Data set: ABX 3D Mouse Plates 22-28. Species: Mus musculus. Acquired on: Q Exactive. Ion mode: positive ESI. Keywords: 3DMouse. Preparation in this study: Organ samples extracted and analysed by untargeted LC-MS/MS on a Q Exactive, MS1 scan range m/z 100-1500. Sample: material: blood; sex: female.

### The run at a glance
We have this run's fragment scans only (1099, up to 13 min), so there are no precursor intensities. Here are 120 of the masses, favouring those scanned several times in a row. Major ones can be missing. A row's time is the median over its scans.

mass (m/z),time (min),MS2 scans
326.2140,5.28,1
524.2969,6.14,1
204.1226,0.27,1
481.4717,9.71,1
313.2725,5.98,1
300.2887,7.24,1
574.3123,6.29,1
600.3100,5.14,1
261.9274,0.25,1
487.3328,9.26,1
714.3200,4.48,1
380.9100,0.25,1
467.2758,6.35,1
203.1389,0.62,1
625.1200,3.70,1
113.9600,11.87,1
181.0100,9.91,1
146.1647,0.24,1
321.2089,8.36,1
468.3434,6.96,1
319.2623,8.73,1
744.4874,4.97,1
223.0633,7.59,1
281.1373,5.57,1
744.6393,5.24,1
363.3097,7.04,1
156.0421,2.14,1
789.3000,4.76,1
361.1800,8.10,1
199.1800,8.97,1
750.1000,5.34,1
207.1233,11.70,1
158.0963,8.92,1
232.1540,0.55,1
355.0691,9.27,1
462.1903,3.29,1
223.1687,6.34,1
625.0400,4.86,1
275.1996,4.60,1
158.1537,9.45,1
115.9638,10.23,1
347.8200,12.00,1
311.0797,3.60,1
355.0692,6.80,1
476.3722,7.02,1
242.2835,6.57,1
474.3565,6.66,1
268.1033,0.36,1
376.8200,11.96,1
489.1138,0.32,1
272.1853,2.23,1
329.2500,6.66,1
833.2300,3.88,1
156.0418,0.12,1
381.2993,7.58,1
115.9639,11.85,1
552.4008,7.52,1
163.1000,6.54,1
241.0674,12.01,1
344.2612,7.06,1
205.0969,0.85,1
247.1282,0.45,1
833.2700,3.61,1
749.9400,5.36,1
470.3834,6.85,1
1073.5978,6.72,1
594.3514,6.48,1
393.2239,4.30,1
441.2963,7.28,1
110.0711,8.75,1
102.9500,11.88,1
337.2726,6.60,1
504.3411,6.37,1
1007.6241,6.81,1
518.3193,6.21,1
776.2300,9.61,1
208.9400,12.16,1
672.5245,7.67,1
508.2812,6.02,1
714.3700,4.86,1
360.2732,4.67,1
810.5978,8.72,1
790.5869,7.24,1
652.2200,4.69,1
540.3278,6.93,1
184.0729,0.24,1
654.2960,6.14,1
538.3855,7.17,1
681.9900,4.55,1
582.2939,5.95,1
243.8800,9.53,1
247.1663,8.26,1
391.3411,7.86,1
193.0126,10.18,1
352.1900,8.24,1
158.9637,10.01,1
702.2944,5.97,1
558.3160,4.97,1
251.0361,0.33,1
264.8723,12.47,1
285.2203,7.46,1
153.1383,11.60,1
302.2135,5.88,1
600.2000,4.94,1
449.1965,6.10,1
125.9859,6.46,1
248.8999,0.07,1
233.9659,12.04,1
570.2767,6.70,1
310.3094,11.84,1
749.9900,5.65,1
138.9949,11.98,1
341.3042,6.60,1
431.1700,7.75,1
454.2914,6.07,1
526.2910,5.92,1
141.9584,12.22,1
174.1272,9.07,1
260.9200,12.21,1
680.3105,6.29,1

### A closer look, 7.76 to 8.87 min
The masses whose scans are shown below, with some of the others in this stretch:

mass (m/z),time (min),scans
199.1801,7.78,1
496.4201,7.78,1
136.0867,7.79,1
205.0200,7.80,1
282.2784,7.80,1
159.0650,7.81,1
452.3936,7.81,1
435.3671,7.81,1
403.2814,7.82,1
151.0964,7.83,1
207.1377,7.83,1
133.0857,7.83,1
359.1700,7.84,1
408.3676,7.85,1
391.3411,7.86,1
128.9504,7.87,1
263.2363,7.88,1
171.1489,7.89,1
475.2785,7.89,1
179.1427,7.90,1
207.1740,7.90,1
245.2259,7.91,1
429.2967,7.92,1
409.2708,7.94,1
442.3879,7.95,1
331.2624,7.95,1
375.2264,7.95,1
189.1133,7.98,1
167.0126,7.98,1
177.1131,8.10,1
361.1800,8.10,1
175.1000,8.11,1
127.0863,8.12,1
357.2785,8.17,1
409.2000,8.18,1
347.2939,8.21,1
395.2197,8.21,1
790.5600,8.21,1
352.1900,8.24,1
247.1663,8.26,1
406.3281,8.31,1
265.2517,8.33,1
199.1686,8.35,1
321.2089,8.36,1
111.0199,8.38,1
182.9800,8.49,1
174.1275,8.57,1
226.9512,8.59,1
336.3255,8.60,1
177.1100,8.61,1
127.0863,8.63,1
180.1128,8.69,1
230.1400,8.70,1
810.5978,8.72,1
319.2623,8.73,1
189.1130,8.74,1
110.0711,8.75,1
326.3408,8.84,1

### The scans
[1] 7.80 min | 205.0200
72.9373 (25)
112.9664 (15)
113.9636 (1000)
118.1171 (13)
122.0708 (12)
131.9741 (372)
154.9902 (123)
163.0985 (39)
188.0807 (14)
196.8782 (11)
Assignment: Likely inorganic or metal-containing ion.

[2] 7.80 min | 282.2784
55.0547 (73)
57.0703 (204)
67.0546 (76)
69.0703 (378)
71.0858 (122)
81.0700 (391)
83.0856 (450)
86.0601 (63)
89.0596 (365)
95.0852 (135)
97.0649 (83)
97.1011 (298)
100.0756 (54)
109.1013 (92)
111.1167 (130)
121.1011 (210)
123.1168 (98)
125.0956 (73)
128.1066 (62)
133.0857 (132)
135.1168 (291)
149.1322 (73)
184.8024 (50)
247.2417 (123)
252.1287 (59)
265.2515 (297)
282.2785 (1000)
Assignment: Ion formula C18H36NO+; adduct and structure open. Class: Fatty Acyls.
Peaks:
- 55.0547 C4H7+
- 57.0703 C4H9+
- 67.0546 C5H7+
- 69.0703 C5H9+
- 71.0858 C5H11+
- 81.0700 C6H9+
- 83.0856 C6H11+
- 86.0601 C4H8NO+
- 95.0852 C7H11+
- 97.0649 C6H9O+
- 97.1011 C7H13+
- 100.0756 C5H10NO+
- 109.1013 C8H13+
- 111.1167 C8H15+
- 121.1011 C9H13+
- 123.1168 C9H15+
- 125.0956 C8H13O+
- 128.1066 C7H14NO+
- 135.1168 C10H15+
- 149.1322 C11H17+
- 247.2417 C18H31+ (H2O + NH3 lost)
- 265.2515 C18H33O+ (NH3 lost)
- 282.2785 C18H36NO+ precursor

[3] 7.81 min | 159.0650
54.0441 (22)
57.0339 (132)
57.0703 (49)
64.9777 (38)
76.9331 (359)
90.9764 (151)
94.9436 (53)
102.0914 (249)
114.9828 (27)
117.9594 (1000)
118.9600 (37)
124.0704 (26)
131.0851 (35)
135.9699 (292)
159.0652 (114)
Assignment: Likely inorganic or metal-containing ion. A better scan would help confirm this.

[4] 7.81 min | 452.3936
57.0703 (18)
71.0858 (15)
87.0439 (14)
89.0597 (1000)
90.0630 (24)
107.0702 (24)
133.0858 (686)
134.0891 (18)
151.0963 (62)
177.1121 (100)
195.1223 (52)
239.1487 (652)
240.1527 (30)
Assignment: [M+NH4]+ of C24H50O6; probably CCCCCCCCCCCCCCOCCOCCOCCOCCOCCO or a near isomer. Class: Organooxygen compounds.
Peaks:
- 151.0963 C6H15O4+
- 195.1223 C8H19O5+
- 239.1487 C10H23O6+

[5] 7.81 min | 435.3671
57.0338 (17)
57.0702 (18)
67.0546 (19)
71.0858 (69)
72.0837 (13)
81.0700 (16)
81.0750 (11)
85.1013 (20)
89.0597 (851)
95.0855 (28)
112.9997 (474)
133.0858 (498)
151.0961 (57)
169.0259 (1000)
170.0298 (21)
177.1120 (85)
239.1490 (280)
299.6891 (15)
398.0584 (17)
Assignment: Appears at about the same time as scan 4, and the two masses fit one molecule, C24H50O6, as [M+NH4]+ there and [M+H]+ here. The ion is then C24H51O6+.
Peaks:
- 71.0858 C5H11+
- 151.0961 C6H15O4+
- 239.1490 C10H23O6+

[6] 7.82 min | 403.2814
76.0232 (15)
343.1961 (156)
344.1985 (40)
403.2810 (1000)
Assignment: Ion formula probably C23H40NaO4+. A better scan would help confirm this.

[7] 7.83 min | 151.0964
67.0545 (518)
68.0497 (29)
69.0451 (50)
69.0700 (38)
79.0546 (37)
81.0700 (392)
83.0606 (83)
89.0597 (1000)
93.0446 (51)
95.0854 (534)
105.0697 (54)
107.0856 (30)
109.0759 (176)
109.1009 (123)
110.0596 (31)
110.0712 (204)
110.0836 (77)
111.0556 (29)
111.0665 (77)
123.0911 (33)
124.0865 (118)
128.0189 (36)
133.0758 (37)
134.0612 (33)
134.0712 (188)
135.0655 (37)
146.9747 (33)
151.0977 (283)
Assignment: [M+H]+ of C6H14O4, probably Triethylene glycol, OCCOCCOCCO.

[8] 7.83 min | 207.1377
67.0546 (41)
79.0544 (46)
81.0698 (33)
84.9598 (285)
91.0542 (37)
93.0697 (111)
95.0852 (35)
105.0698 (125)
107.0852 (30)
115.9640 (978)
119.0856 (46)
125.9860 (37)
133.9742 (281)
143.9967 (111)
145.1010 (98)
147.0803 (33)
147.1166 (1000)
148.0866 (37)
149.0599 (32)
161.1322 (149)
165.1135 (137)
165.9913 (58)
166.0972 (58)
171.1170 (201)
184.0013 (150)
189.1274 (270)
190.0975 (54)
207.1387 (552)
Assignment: Ion formula probably C13H19O2+.

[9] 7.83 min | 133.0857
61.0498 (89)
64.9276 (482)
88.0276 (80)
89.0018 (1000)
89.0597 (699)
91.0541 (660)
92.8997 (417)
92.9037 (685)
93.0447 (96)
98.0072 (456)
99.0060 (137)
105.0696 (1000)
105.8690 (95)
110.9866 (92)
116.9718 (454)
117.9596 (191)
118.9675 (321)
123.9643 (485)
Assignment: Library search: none. No formula scored well. Low-mass fragments fit 89.0597 C4H9O2+.

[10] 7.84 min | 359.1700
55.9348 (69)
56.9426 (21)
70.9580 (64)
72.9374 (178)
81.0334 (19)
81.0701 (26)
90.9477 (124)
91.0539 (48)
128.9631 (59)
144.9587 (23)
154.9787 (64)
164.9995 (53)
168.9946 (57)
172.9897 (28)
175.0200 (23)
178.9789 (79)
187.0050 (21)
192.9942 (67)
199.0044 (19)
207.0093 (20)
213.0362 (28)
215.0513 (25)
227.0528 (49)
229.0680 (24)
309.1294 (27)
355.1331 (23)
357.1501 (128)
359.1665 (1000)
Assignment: Likely iron adduct ion: FeC17H35O2S+.

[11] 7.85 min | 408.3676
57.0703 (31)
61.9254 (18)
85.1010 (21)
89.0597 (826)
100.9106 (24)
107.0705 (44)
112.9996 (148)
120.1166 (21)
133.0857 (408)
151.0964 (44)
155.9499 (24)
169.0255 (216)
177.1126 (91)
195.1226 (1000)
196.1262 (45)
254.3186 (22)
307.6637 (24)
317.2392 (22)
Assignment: [M+NH4]+ of C22H46O5; a weak lead is 2-[2-[2-(2-tetradecoxyethoxy)ethoxy]ethoxy]ethanol, CCCCCCCCCCCCCCOCCOCCOCCOCCO or something close to it. Class: Organooxygen compounds.
Peaks:
- 107.0705 C4H11O3+
- 151.0964 C6H15O4+
- 195.1226 C8H19O5+

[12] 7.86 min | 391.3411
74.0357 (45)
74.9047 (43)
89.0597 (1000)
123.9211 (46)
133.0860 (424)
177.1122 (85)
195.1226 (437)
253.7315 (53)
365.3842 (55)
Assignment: Appears at about the same time as scan 11, and together they fit one molecule, C22H46O5, as [M+NH4]+ there and [M+H]+ here. [M+H]+ of C22H46O5; probably 2-[2-[2-(2-tetradecoxyethoxy)ethoxy]ethoxy]ethanol, CCCCCCCCCCCCCCOCCOCCOCCOCCO or a near isomer. Class: Organooxygen compounds.
Peaks:
- 195.1226 C8H19O5+

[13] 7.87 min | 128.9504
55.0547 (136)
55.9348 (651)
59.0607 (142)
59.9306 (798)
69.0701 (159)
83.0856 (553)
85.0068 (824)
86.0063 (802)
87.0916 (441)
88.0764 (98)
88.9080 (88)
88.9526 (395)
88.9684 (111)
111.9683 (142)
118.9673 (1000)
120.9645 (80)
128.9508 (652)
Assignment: Likely inorganic or metal-containing ion.

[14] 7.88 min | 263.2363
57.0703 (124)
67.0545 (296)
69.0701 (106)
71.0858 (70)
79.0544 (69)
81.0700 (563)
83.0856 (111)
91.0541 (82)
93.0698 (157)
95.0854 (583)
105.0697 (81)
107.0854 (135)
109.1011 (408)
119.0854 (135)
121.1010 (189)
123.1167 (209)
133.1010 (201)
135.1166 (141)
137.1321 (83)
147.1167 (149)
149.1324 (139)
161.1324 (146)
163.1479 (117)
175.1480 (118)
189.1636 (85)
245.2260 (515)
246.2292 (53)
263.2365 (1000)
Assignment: Ion formula C18H31O+; adduct and structure open. Class: Fatty Acyls.
Peaks:
- 57.0703 C4H9+
- 67.0545 C5H7+
- 69.0701 C5H9+
- 71.0858 C5H11+
- 79.0544 C6H7+
- 81.0700 C6H9+
- 83.0856 C6H11+
- 91.0541 C7H7+
- 93.0698 C7H9+
- 95.0854 C7H11+
- 105.0697 C8H9+
- 107.0854 C8H11+
- 109.1011 C8H13+
- 119.0854 C9H11+
- 121.1010 C9H13+
- 123.1167 C9H15+
- 133.1010 C10H13+
- 135.1166 C10H15+
- 137.1321 C10H17+
- 147.1167 C11H15+
- 149.1324 C11H17+
- 161.1324 C12H17+
- 163.1479 C12H19+
- 175.1480 C13H19+ (C5H12O lost)
- 189.1636 C14H21+ (C4H10O lost)
- 245.2260 C18H29+ (H2O lost)
- 263.2365 C18H31O+ precursor

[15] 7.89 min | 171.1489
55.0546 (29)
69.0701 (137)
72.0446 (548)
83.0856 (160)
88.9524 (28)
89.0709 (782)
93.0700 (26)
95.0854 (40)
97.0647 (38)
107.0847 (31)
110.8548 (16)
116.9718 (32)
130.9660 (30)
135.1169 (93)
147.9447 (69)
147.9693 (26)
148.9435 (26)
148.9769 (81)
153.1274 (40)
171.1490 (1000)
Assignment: [M+H]+ of C9H18N2O; a weak lead is 3-Cyclohexyl-1,1-dimethylurea, CN(C)C(=O)NC1CCCCC1 or something close to it.
Peaks:
- 69.0701 C5H9+
- 72.0446 C3H6NO+ (C6H13N lost)
- 83.0856 C6H11+ (C3H8N2O lost)
- 89.0709 C3H9N2O+ (C6H10 lost)
- 95.0854 C7H11+ (C2H8N2O lost)
- 97.0647 C6H9O+ (C3H10N2 lost)
- 171.1490 C9H19N2O+ precursor
Candidates for C9H18N2O [M+H]+, with the chance of each:
- 3-Cyclohexyl-1,1-dimethylurea, CN(C)C(=O)NC1CCCCC1 (0.30)
- none of these (0.70)

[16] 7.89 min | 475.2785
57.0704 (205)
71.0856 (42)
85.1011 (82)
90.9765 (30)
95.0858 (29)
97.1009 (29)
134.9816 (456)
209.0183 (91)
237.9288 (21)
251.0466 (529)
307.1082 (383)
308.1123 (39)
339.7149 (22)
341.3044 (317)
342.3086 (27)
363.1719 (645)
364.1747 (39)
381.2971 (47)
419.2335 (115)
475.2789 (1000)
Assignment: Ion formula probably C22H45NaO7P+.

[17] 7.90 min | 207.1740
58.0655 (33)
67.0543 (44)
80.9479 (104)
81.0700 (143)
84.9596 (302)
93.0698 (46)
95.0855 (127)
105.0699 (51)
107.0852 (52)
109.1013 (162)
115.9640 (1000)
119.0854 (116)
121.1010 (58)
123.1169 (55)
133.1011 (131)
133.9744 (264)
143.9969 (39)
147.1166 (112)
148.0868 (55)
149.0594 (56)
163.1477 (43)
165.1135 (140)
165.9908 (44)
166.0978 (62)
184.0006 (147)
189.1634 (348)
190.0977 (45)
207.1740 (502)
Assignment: Ion C14H23O+, likely [M+H]+ of C14H22O; structure open. Much of the strong signal is not assigned to this ion.

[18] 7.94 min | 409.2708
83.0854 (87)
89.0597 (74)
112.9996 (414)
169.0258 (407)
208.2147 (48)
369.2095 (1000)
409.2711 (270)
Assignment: Ion formula probably C20H42O6P+. A better scan would help confirm this.

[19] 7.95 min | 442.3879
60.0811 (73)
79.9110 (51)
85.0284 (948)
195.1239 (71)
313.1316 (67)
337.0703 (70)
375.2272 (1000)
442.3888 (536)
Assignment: Ion formula probably C26H52NO4+.

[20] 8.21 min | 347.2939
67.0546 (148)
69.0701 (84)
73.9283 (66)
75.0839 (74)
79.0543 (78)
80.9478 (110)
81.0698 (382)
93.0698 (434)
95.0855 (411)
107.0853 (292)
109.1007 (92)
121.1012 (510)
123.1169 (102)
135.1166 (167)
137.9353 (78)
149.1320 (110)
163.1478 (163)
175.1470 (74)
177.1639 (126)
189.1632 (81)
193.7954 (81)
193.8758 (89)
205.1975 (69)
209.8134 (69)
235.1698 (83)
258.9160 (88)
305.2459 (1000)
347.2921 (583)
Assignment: Ion formula probably C23H39O2+.
Peaks:
- 67.0546 C5H7+
- 69.0701 C5H9+
- 79.0543 C6H7+
- 81.0698 C6H9+
- 93.0698 C7H9+
- 95.0855 C7H11+
- 107.0853 C8H11+
- 109.1007 C8H13+
- 121.1012 C9H13+
- 123.1169 C9H15+
- 135.1166 C10H15+
- 149.1320 C11H17+
- 163.1478 C12H19+
- 175.1470 C13H19+
- 177.1639 C13H21+
- 189.1632 C14H21+
- 235.1698 C15H23O2+
- 305.2459 C20H33O2+ (C3H6 lost)
- 347.2921 C23H39O2+ precursor
Candidates for C23H38O2 [M+H]+, with the chance of each:
- CC=C(C)CCC=C(C)CCC(OC(=O)CC)=C(C)CCC=C(C)C (0.09)
- COC(=O)CC(C=C(C)CCC=C(C)C)CC=C(C)CCC=C(C)C (0.07)
- C=CC(C)(CCC=C(C)CCC=C(C)CCC=C(C)C)OC(=O)CC (0.06)
- none of these (0.78)

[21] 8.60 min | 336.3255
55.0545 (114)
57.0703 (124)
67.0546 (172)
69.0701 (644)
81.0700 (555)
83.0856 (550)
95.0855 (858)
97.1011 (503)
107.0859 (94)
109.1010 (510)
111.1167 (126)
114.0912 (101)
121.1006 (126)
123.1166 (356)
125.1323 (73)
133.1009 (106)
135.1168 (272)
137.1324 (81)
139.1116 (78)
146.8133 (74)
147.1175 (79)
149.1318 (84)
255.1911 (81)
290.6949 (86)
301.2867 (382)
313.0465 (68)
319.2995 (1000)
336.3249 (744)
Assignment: Tentatively the lipid FA 22:2 amide (C22H41NO, [M+H]+).
Peaks:
- 55.0545 C4H7+
- 57.0703 C4H9+
- 67.0546 C5H7+
- 69.0701 C5H9+
- 81.0700 C6H9+
- 83.0856 C6H11+
- 95.0855 C7H11+
- 97.1011 C7H13+
- 107.0859 C8H11+
- 109.1010 C8H13+
- 111.1167 C8H15+
- 114.0912 C6H12NO+
- 121.1006 C9H13+
- 123.1166 C9H15+
- 125.1323 C9H17+
- 133.1009 C10H13+
- 135.1168 C10H15+
- 137.1324 C10H17+
- 139.1116 C9H15O+
- 147.1175 C11H15+
- 149.1318 C11H17+
- 319.2995 C22H39O+ (NH3 lost)
- 336.3249 C22H42NO+ precursor

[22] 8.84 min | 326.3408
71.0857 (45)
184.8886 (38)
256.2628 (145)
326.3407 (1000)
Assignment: Ion formula C21H44NO+; adduct and structure open.
Peaks:
- 71.0857 C5H11+
- 256.2628 C16H34NO+ (C5H10 lost)
- 326.3407 C21H44NO+ precursor
Candidates for C21H43NO [M+H]+, with the chance of each:
- amylamine-C16:0, CCCCCCCCCCCCCCCC(=O)NCCCCC (0.05)
- N-(3-methylbutan-2-yl)hexadecanamide, CCCCCCCCCCCCCCCC(=O)NC(C)C(C)C (0.04)
- N-pentan-3-ylhexadecanamide, CCCCCCCCCCCCCCCC(=O)NC(CC)CC (0.03)
- none of these (0.88)

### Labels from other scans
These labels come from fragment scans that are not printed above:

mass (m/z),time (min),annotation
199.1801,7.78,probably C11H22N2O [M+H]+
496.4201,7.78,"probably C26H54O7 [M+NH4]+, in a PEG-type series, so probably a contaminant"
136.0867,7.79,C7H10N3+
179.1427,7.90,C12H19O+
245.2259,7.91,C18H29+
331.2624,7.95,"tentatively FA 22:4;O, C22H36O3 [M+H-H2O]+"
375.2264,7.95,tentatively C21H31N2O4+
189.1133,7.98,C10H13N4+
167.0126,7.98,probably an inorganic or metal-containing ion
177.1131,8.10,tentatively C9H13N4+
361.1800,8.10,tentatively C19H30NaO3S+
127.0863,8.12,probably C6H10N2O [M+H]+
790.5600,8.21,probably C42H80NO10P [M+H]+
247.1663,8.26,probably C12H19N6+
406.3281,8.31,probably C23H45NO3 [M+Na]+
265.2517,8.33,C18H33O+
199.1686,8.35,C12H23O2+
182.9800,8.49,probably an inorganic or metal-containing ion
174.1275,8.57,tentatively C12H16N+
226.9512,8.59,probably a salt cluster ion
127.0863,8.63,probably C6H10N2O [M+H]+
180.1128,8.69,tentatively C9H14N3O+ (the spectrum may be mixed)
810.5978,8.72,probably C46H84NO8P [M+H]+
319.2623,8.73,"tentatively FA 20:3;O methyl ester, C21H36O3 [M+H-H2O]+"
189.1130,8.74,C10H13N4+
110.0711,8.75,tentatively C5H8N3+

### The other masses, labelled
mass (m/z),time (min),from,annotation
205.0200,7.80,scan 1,probably an inorganic or metal-containing ion
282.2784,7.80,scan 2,C18H36NO+
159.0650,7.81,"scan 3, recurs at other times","probably an inorganic or metal-containing ion (perhaps background, or a peak's tail)"
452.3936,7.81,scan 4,"likely CCCCCCCCCCCCCCOCCOCCOCCOCCOCCO or an isomer, C24H50O6 [M+NH4]+, usually a lab contaminant"
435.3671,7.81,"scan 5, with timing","probably [M+H]+ of the molecule that gives 452.3936 (likely CCCCCCCCCCCCCCOCCOCCOCCOCCOCCO or an isomer), usually a lab contaminant"
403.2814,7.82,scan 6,tentatively C23H40NaO4+
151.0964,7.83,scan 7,"likely Triethylene glycol, C6H14O4 [M+H]+, usually a lab contaminant"
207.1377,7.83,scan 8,tentatively C13H19O2+
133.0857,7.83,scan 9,unlabelled
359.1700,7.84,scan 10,probably an iron adduct ion
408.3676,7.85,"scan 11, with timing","probably [M+NH4]+ of the molecule that gives 391.3411 (C22H46O5), usually a lab contaminant"
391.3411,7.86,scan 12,"likely 2-[2-[2-(2-tetradecoxyethoxy)ethoxy]ethoxy]ethanol or an isomer, C22H46O5 [M+H]+, usually a lab contaminant"
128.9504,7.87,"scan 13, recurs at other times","probably an inorganic or metal-containing ion (perhaps background, or a peak's tail)"
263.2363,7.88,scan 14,C18H31O+
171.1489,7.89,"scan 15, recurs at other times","tentatively 3-Cyclohexyl-1,1-dimethylurea or an isomer, C9H18N2O [M+H]+ (perhaps background, or a peak's tail)"
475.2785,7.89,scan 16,tentatively C22H45NaO7P+
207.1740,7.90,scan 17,probably C14H22O [M+H]+ (the spectrum may be mixed)
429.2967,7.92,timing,"probably [M+K]+ of the molecule that gives 391.3411 (C22H46O5), usually a lab contaminant"
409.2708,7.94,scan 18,tentatively C20H42O6P+
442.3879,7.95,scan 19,tentatively C26H52NO4+
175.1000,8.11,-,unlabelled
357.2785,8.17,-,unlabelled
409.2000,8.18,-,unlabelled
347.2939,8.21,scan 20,tentatively C23H39O2+
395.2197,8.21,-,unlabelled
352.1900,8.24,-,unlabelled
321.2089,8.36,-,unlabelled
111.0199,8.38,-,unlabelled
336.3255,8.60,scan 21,"tentatively FA 22:2 amide, C22H41NO [M+H]+, usually a lab contaminant"
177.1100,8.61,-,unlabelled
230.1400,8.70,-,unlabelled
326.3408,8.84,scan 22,C21H44NO+

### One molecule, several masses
- At 7.81 min, 2 masses probably come from one molecule, likely CCCCCCCCCCCCCCOCCOCCOCCOCCOCCO or an isomer (C24H50O6), usually a lab contaminant: 452.3936 [M+NH4]+ and 435.3671 [M+H]+.
- At 7.86 min, 3 masses probably come from one molecule, likely 2-[2-[2-(2-tetradecoxyethoxy)ethoxy]ethoxy]ethanol or an isomer (C22H46O5), usually a lab contaminant: 391.3411 [M+H]+, 408.3676 [M+NH4]+ and 429.2967 [M+K]+.